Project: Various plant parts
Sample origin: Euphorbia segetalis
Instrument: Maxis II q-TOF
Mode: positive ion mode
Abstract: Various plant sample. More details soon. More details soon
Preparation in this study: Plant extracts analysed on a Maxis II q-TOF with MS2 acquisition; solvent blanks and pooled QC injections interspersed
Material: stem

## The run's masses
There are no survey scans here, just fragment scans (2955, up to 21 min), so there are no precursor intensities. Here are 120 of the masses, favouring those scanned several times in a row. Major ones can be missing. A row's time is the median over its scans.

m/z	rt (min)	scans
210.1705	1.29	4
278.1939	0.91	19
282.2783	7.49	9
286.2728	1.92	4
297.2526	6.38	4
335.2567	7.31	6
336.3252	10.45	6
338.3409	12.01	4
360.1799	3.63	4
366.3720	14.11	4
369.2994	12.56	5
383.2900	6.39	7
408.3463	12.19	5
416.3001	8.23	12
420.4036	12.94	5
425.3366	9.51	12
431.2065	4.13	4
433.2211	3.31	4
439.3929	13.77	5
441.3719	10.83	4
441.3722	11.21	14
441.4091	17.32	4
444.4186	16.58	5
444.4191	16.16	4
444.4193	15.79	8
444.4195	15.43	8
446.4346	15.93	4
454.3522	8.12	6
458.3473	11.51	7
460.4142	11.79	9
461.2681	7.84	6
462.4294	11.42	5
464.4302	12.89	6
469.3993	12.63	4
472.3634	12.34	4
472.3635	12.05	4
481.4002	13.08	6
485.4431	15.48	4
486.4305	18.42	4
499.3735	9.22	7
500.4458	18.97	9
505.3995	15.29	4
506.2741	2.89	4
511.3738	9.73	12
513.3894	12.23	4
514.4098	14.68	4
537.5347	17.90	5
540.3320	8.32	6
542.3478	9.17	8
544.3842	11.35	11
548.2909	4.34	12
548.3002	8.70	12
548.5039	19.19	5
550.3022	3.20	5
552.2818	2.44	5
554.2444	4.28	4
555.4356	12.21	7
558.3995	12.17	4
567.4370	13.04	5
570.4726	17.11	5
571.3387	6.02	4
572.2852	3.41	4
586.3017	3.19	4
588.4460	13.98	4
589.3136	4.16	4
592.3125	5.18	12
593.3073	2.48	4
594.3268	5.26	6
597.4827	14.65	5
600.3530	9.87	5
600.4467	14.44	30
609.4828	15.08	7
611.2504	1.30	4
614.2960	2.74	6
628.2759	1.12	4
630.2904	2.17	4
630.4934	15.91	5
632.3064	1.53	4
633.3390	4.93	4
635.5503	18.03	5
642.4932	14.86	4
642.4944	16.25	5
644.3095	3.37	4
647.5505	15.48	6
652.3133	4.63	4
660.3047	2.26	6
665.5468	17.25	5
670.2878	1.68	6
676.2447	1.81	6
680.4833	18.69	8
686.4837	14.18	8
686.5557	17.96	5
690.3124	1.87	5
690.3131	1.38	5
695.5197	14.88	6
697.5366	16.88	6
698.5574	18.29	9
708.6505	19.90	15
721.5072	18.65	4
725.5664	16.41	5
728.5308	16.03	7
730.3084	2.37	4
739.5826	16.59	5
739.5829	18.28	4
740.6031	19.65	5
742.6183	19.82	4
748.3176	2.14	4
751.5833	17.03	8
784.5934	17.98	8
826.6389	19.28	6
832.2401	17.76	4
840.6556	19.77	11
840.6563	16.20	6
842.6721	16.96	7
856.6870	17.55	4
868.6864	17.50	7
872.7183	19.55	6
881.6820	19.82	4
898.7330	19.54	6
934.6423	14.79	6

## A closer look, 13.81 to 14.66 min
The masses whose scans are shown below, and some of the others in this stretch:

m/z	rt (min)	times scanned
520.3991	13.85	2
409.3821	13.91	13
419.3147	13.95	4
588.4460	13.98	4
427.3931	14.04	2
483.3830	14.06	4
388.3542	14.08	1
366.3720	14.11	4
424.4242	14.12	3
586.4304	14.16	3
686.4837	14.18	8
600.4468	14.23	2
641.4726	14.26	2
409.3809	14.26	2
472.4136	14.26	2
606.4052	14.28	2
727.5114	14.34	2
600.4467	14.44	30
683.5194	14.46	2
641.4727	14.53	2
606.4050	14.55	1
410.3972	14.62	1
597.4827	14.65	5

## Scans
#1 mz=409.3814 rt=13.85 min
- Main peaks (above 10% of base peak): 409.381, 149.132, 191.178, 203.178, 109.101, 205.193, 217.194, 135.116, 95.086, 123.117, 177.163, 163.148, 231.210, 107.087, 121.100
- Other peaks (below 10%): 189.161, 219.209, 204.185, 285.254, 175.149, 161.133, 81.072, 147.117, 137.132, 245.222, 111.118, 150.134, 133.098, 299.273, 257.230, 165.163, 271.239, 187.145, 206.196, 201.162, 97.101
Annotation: Composition C30H49+; not identified further.
Peak formulas, by exact mass: 95.086 C7H11+; 97.101 C7H13+; 107.087 C8H11+; 109.101 C8H13+; 111.118 C8H15+; 121.100 C9H13+; 123.117 C9H15+; 135.116 C10H15+; 137.132 C10H17+; 147.117 C11H15+; 149.132 C11H17+; 161.133 C12H17+; 163.148 C12H19+; 165.163 C12H21+; 175.149 C13H19+; 177.163 C13H21+; 191.178 C14H23+; 201.162 C15H21+; 203.178 C15H23+; 205.193 C15H25+; 217.194 C16H25+ (C14H24 lost); 219.209 C16H27+ (C14H22 lost); 231.210 C17H27+ (C13H22 lost); 271.239 C20H31+ (C10H18 lost); 299.273 C22H35+ (C8H14 lost); 409.381 precursor

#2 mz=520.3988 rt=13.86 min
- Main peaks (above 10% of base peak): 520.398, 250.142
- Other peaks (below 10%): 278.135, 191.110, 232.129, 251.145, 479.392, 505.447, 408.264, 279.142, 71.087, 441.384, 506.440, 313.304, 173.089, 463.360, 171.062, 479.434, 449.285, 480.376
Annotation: Composition C31H54NO5+; not identified further. A better scan would help confirm this.
Peak formulas, by exact mass: 71.087 C5H11+; 250.142 C14H20NO3+; 278.135 C15H20NO4+; 520.398 precursor

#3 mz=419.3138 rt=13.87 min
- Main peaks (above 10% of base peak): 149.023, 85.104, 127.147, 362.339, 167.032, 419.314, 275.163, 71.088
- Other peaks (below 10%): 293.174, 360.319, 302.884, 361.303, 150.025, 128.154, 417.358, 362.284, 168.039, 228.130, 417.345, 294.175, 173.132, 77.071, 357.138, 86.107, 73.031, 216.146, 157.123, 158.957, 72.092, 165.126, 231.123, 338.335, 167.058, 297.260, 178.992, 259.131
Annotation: [M+H]+ of C26H42O4; a weak lead is Diisononyl phthalate, CC(C)CCCCCCOC(=O)c1ccccc1C(=O)OCCCCCCC(C)C or something close to it. Class: Benzene and substituted derivatives. A better scan would help confirm this.
Peak formulas, by exact mass: 127.147 C9H19+; 149.023 C8H5O3+; 167.032 C8H7O4+; 275.163 C17H23O3+ (C9H20O lost); 293.174 C17H25O4+ (C9H18 lost); 419.314 precursor
Chance of each structure for C26H42O4 [M+H]+: Diisononyl phthalate, CC(C)CCCCCCOC(=O)c1ccccc1C(=O)OCCCCCCC(C)C 0.32; Bis(3,5,5-trimethylhexyl) phthalate, CC(CCOC(=O)c1ccccc1C(=O)OCCC(C)CC(C)(C)C)CC(C)(C)C 0.11; bis(3,3-dimethylheptan-2-yl) benzene-1,2-dicarboxylate, CCCCC(C)(C)C(C)OC(=O)c1ccccc1C(=O)OC(C)C(C)(C)CCCC 0.06; bis(4,5,5-trimethylhexyl) benzene-1,2-dicarboxylate, CC(CCCOC(=O)c1ccccc1C(=O)OCCCC(C)C(C)(C)C)C(C)(C)C 0.03; bis(4,6-dimethylheptyl) benzene-1,2-dicarboxylate, CC(C)CC(C)CCCOC(=O)c1ccccc1C(=O)OCCCC(C)CC(C)C 0.03; none of these 0.45

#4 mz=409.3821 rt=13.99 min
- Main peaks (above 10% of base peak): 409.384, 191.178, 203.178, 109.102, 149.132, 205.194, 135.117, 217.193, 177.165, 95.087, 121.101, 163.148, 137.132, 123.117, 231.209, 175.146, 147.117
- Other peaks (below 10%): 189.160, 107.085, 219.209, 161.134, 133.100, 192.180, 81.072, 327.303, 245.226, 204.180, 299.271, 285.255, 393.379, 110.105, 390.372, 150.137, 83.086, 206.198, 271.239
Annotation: Composition C30H49+; not identified further.
Peak formulas, by exact mass: 83.086 C6H11+; 95.087 C7H11+; 107.085 C8H11+; 109.102 C8H13+; 121.101 C9H13+; 123.117 C9H15+; 133.100 C10H13+; 135.117 C10H15+; 137.132 C10H17+; 147.117 C11H15+; 149.132 C11H17+; 163.148 C12H19+; 177.165 C13H21+; 191.178 C14H23+; 203.178 C15H23+; 205.194 C15H25+; 217.193 C16H25+ (C14H24 lost); 219.209 C16H27+ (C14H22 lost); 231.209 C17H27+ (C13H22 lost); 245.226 C18H29+ (C12H20 lost); 271.239 C20H31+ (C10H18 lost); 285.255 C21H33+ (C9H16 lost); 299.271 C22H35+ (C8H14 lost); 327.303 C24H39+ (C6H10 lost); 409.384 precursor

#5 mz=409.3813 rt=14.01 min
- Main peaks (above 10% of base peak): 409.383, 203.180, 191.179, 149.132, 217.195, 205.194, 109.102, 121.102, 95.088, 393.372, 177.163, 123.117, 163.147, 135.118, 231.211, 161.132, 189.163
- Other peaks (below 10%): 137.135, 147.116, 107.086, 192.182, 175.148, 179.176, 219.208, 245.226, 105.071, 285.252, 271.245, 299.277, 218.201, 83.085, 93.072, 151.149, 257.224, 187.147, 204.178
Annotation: Composition C30H49+; not identified further.
Peak formulas, by exact mass: 83.085 C6H11+; 105.071 C8H9+; 107.086 C8H11+; 109.102 C8H13+; 121.102 C9H13+; 123.117 C9H15+; 135.118 C10H15+; 147.116 C11H15+; 149.132 C11H17+; 151.149 C11H19+; 161.132 C12H17+; 163.147 C12H19+; 175.148 C13H19+; 177.163 C13H21+; 187.147 C14H19+; 189.163 C14H21+; 191.179 C14H23+; 203.180 C15H23+; 205.194 C15H25+; 217.195 C16H25+ (C14H24 lost); 219.208 C16H27+ (C14H22 lost); 231.211 C17H27+ (C13H22 lost); 245.226 C18H29+ (C12H20 lost); 257.224 C19H29+ (C11H20 lost); 409.383 precursor

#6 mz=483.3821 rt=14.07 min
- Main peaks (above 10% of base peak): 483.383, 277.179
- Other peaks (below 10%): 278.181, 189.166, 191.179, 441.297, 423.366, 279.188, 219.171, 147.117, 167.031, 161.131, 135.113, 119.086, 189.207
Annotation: Likely formula C32H50O3 ([M+H]+, ion C32H51O3+). Class: Prenol lipids. A better scan would help confirm this.
Peak formulas, by exact mass: 189.166 C14H21+; 191.179 C14H23+; 277.179 C17H25O3+; 483.383 precursor

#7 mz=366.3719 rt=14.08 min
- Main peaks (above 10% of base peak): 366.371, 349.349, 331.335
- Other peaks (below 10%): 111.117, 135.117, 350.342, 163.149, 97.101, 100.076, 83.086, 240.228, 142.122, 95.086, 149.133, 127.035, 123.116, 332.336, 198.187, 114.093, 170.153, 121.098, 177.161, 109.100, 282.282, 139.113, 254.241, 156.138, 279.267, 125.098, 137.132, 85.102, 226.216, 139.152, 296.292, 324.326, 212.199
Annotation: Composition C24H48NO+; not identified further. Class: Fatty Acyls.
Peak formulas, by exact mass: 83.086 C6H11+; 85.102 C6H13+; 95.086 C7H11+; 97.101 C7H13+; 100.076 C5H10NO+; 109.100 C8H13+; 111.117 C8H15+; 114.093 C6H12NO+; 123.116 C9H15+; 125.098 C8H13O+; 135.117 C10H15+; 137.132 C10H17+; 139.113 C9H15O+; 142.122 C8H16NO+; 149.133 C11H17+; 156.138 C9H18NO+; 163.149 C12H19+; 170.153 C10H20NO+ (C14H28 lost); 177.161 C13H21+; 198.187 C12H24NO+ (C12H24 lost); 212.199 C13H26NO+ (C11H22 lost); 226.216 C14H28NO+ (C10H20 lost); 279.267 C19H35O+ (C5H13N lost); 282.282 C18H36NO+ (C6H12 lost); 296.292 C19H38NO+ (C5H10 lost); 324.326 C21H42NO+ (C3H6 lost); 331.335 C24H43+ (H2O + NH3 lost); 349.349 C24H45O+ (NH3 lost); 350.342 C23H44NO+ (CH4 lost); 366.371 precursor

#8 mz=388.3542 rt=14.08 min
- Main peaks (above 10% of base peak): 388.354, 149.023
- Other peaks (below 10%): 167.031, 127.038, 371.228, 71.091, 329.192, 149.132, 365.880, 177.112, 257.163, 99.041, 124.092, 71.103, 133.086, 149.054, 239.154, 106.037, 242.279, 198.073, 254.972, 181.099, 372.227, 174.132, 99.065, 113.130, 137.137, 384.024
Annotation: Ion formula probably C24H47NNaO+. This ion alone may not settle the call.

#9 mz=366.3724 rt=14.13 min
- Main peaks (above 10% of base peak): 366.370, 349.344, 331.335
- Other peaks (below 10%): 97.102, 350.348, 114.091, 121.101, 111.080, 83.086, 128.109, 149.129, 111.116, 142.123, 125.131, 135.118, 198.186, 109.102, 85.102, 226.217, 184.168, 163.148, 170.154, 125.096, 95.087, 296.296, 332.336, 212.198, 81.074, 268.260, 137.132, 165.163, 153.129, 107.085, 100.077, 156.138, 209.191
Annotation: Composition C24H48NO+; not identified further.
Peak formulas, by exact mass: 83.086 C6H11+; 85.102 C6H13+; 95.087 C7H11+; 97.102 C7H13+; 100.077 C5H10NO+; 107.085 C8H11+; 109.102 C8H13+; 111.080 C7H11O+; 111.116 C8H15+; 114.091 C6H12NO+; 121.101 C9H13+; 125.096 C8H13O+; 125.131 C9H17+; 135.118 C10H15+; 137.132 C10H17+; 142.123 C8H16NO+; 153.129 C10H17O+; 156.138 C9H18NO+; 163.148 C12H19+; 165.163 C12H21+; 170.154 C10H20NO+ (C14H28 lost); 184.168 C11H22NO+ (C13H26 lost); 198.186 C12H24NO+ (C12H24 lost); 209.191 C14H25O+ (C10H23N lost); 226.217 C14H28NO+ (C10H20 lost); 296.296 C19H38NO+ (C5H10 lost); 331.335 C24H43+ (H2O + NH3 lost); 349.344 C24H45O+ (NH3 lost); 366.370 precursor

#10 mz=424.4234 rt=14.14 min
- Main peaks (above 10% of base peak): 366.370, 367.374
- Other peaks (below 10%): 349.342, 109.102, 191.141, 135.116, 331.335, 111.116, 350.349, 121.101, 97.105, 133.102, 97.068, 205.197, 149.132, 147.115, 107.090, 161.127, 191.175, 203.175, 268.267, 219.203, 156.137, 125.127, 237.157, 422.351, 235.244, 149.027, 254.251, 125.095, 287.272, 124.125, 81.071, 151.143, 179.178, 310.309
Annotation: Ranked ion formulas (unconfirmed): C26H54N3O+ 0.17. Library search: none.

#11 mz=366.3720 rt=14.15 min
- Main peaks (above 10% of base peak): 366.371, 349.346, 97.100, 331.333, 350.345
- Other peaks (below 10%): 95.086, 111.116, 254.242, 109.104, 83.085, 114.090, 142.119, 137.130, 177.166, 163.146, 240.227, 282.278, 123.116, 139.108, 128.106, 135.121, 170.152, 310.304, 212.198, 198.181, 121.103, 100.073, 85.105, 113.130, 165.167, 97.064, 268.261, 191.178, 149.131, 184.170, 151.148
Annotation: Likely formula C24H47NO ([M+H]+, ion C24H48NO+). Class: Fatty Acyls.
Peak formulas, by exact mass: 83.085 C6H11+; 95.086 C7H11+; 97.064 C6H9O+; 97.100 C7H13+; 111.116 C8H15+; 114.090 C6H12NO+; 121.103 C9H13+; 123.116 C9H15+; 128.106 C7H14NO+; 137.130 C10H17+; 149.131 C11H17+; 151.148 C11H19+; 163.146 C12H19+; 170.152 C10H20NO+ (C14H28 lost); 184.170 C11H22NO+ (C13H26 lost); 191.178 C14H23+; 268.261 C17H34NO+ (C7H14 lost); 282.278 C18H36NO+ (C6H12 lost); 331.333 C24H43+ (H2O + NH3 lost); 349.346 C24H45O+ (NH3 lost); 350.345 C23H44NO+ (CH4 lost); 366.371 precursor

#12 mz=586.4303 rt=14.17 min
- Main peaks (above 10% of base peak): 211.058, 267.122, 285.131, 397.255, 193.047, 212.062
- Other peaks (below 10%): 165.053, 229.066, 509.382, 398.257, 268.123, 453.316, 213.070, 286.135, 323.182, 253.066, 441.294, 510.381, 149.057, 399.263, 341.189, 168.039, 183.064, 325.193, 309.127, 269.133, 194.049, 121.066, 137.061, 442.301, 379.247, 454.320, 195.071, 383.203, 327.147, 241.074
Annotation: Ion formula probably C32H60NO8+.
Peak formulas, by exact mass: 165.053 C9H9O3+; 193.047 C10H9O4+; 211.058 C10H11O5+; 267.122 C14H19O5+; 285.131 C14H21O6+; 397.255 C22H37O6+ (C10H23NO2 lost); 453.316 C26H45O6+ (C6H15NO2 lost); 509.382 C30H53O6+ (C2H7NO2 lost)

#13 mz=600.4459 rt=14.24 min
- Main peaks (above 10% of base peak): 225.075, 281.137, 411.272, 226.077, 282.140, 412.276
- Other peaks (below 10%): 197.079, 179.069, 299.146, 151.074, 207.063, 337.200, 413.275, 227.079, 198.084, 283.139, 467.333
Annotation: Ion formula probably C33H62NO8+.
Peak formulas, by exact mass: 151.074 C9H11O2+; 179.069 C10H11O3+; 197.079 C10H13O4+; 225.075 C11H13O5+; 281.137 C15H21O5+; 411.272 C23H39O6+ (C10H23NO2 lost)

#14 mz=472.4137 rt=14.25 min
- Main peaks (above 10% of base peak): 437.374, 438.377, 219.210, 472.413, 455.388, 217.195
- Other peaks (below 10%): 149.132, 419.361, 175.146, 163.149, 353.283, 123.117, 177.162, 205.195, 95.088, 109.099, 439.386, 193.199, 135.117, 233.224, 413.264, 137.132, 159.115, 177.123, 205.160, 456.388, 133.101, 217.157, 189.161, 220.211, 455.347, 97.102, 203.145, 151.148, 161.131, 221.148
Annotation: Likely formula C31H50O2 ([M+NH4]+, ion C31H54NO2+). Class: Steroids and steroid derivatives.
Peak formulas, by exact mass: 109.099 C8H13+; 123.117 C9H15+; 133.101 C10H13+; 135.117 C10H15+; 137.132 C10H17+; 149.132 C11H17+; 159.115 C12H15+; 163.149 C12H19+; 175.146 C13H19+; 177.162 C13H21+; 205.160 C14H21O+; 205.195 C15H25+; 217.157 C15H21O+; 217.195 C16H25+; 219.210 C16H27+; 233.224 C17H29+; 437.374 C31H49O+ (H2O + NH3 lost); 455.388 C31H51O2+ (NH3 lost); 456.388 C30H50NO2+ (CH4 lost); 472.413 precursor

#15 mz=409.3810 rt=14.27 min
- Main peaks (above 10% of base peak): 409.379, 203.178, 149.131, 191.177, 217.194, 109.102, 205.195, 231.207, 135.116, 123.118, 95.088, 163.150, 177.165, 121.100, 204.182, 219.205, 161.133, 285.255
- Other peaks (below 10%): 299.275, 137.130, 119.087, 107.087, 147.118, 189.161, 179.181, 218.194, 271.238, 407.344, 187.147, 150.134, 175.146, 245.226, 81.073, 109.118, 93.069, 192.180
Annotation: Composition C30H49+; not identified further.
Peak formulas, by exact mass: 93.069 C7H9+; 107.087 C8H11+; 109.102 C8H13+; 121.100 C9H13+; 123.118 C9H15+; 135.116 C10H15+; 147.118 C11H15+; 149.131 C11H17+; 161.133 C12H17+; 163.150 C12H19+; 175.146 C13H19+; 177.165 C13H21+; 179.181 C13H23+; 187.147 C14H19+; 189.161 C14H21+; 191.177 C14H23+; 203.178 C15H23+; 205.195 C15H25+; 217.194 C16H25+ (C14H24 lost); 245.226 C18H29+ (C12H20 lost); 285.255 C21H33+ (C9H16 lost); 299.275 C22H35+ (C8H14 lost); 409.379 precursor

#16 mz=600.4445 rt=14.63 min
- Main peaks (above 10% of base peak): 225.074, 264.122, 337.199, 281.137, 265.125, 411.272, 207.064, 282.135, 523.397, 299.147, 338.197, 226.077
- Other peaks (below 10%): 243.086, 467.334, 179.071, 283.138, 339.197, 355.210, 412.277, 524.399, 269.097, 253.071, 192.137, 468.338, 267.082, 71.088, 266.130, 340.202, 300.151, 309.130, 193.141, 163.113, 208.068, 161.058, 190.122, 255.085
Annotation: Ion formula probably C33H62NO8+.
Peak formulas, by exact mass: 179.071 C10H11O3+; 192.137 C12H18NO+; 207.064 C11H11O4+; 225.074 C11H13O5+; 243.086 C11H15O6+; 253.071 C12H13O6+; 264.122 C14H18NO4+; 281.137 C15H21O5+; 282.135 C14H20NO5+; 299.147 C15H23O6+; 339.197 C15H31O8+; 355.210 C19H31O6+; 411.272 C23H39O6+ (C10H23NO2 lost); 467.334 C27H47O6+ (C6H15NO2 lost); 523.397 C31H55O6+ (C2H7NO2 lost)

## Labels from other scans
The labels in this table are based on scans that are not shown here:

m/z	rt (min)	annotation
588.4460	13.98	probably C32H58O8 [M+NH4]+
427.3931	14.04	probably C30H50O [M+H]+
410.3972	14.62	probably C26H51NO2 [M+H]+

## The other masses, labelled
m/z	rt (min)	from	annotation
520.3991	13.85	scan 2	probably C31H54NO5+
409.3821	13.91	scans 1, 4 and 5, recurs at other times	C30H49+ (perhaps background, or a peak's tail)
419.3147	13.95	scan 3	tentatively Diisononyl phthalate or an isomer, C26H42O4 [M+H]+, usually a lab contaminant
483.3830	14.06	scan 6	probably C32H50O3 [M+H]+
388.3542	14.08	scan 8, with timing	probably [M+Na]+ of the molecule that gives 366.3720 (C24H47NO)
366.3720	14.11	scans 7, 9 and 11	probably C24H47NO [M+H]+
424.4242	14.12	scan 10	not assigned
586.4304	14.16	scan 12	tentatively C32H60NO8+
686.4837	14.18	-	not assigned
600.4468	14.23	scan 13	tentatively C33H62NO8+
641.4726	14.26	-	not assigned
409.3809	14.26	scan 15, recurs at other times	C30H49+ (perhaps background, or a peak's tail)
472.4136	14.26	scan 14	probably C31H50O2 [M+NH4]+
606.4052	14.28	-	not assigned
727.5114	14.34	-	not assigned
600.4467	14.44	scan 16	tentatively C33H62NO8+
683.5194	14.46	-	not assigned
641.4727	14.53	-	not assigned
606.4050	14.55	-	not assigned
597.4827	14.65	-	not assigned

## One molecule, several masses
- At 14.11 min, 2 masses probably come from one molecule, C24H47NO: 366.3720 [M+H]+ and 388.3542 [M+Na]+.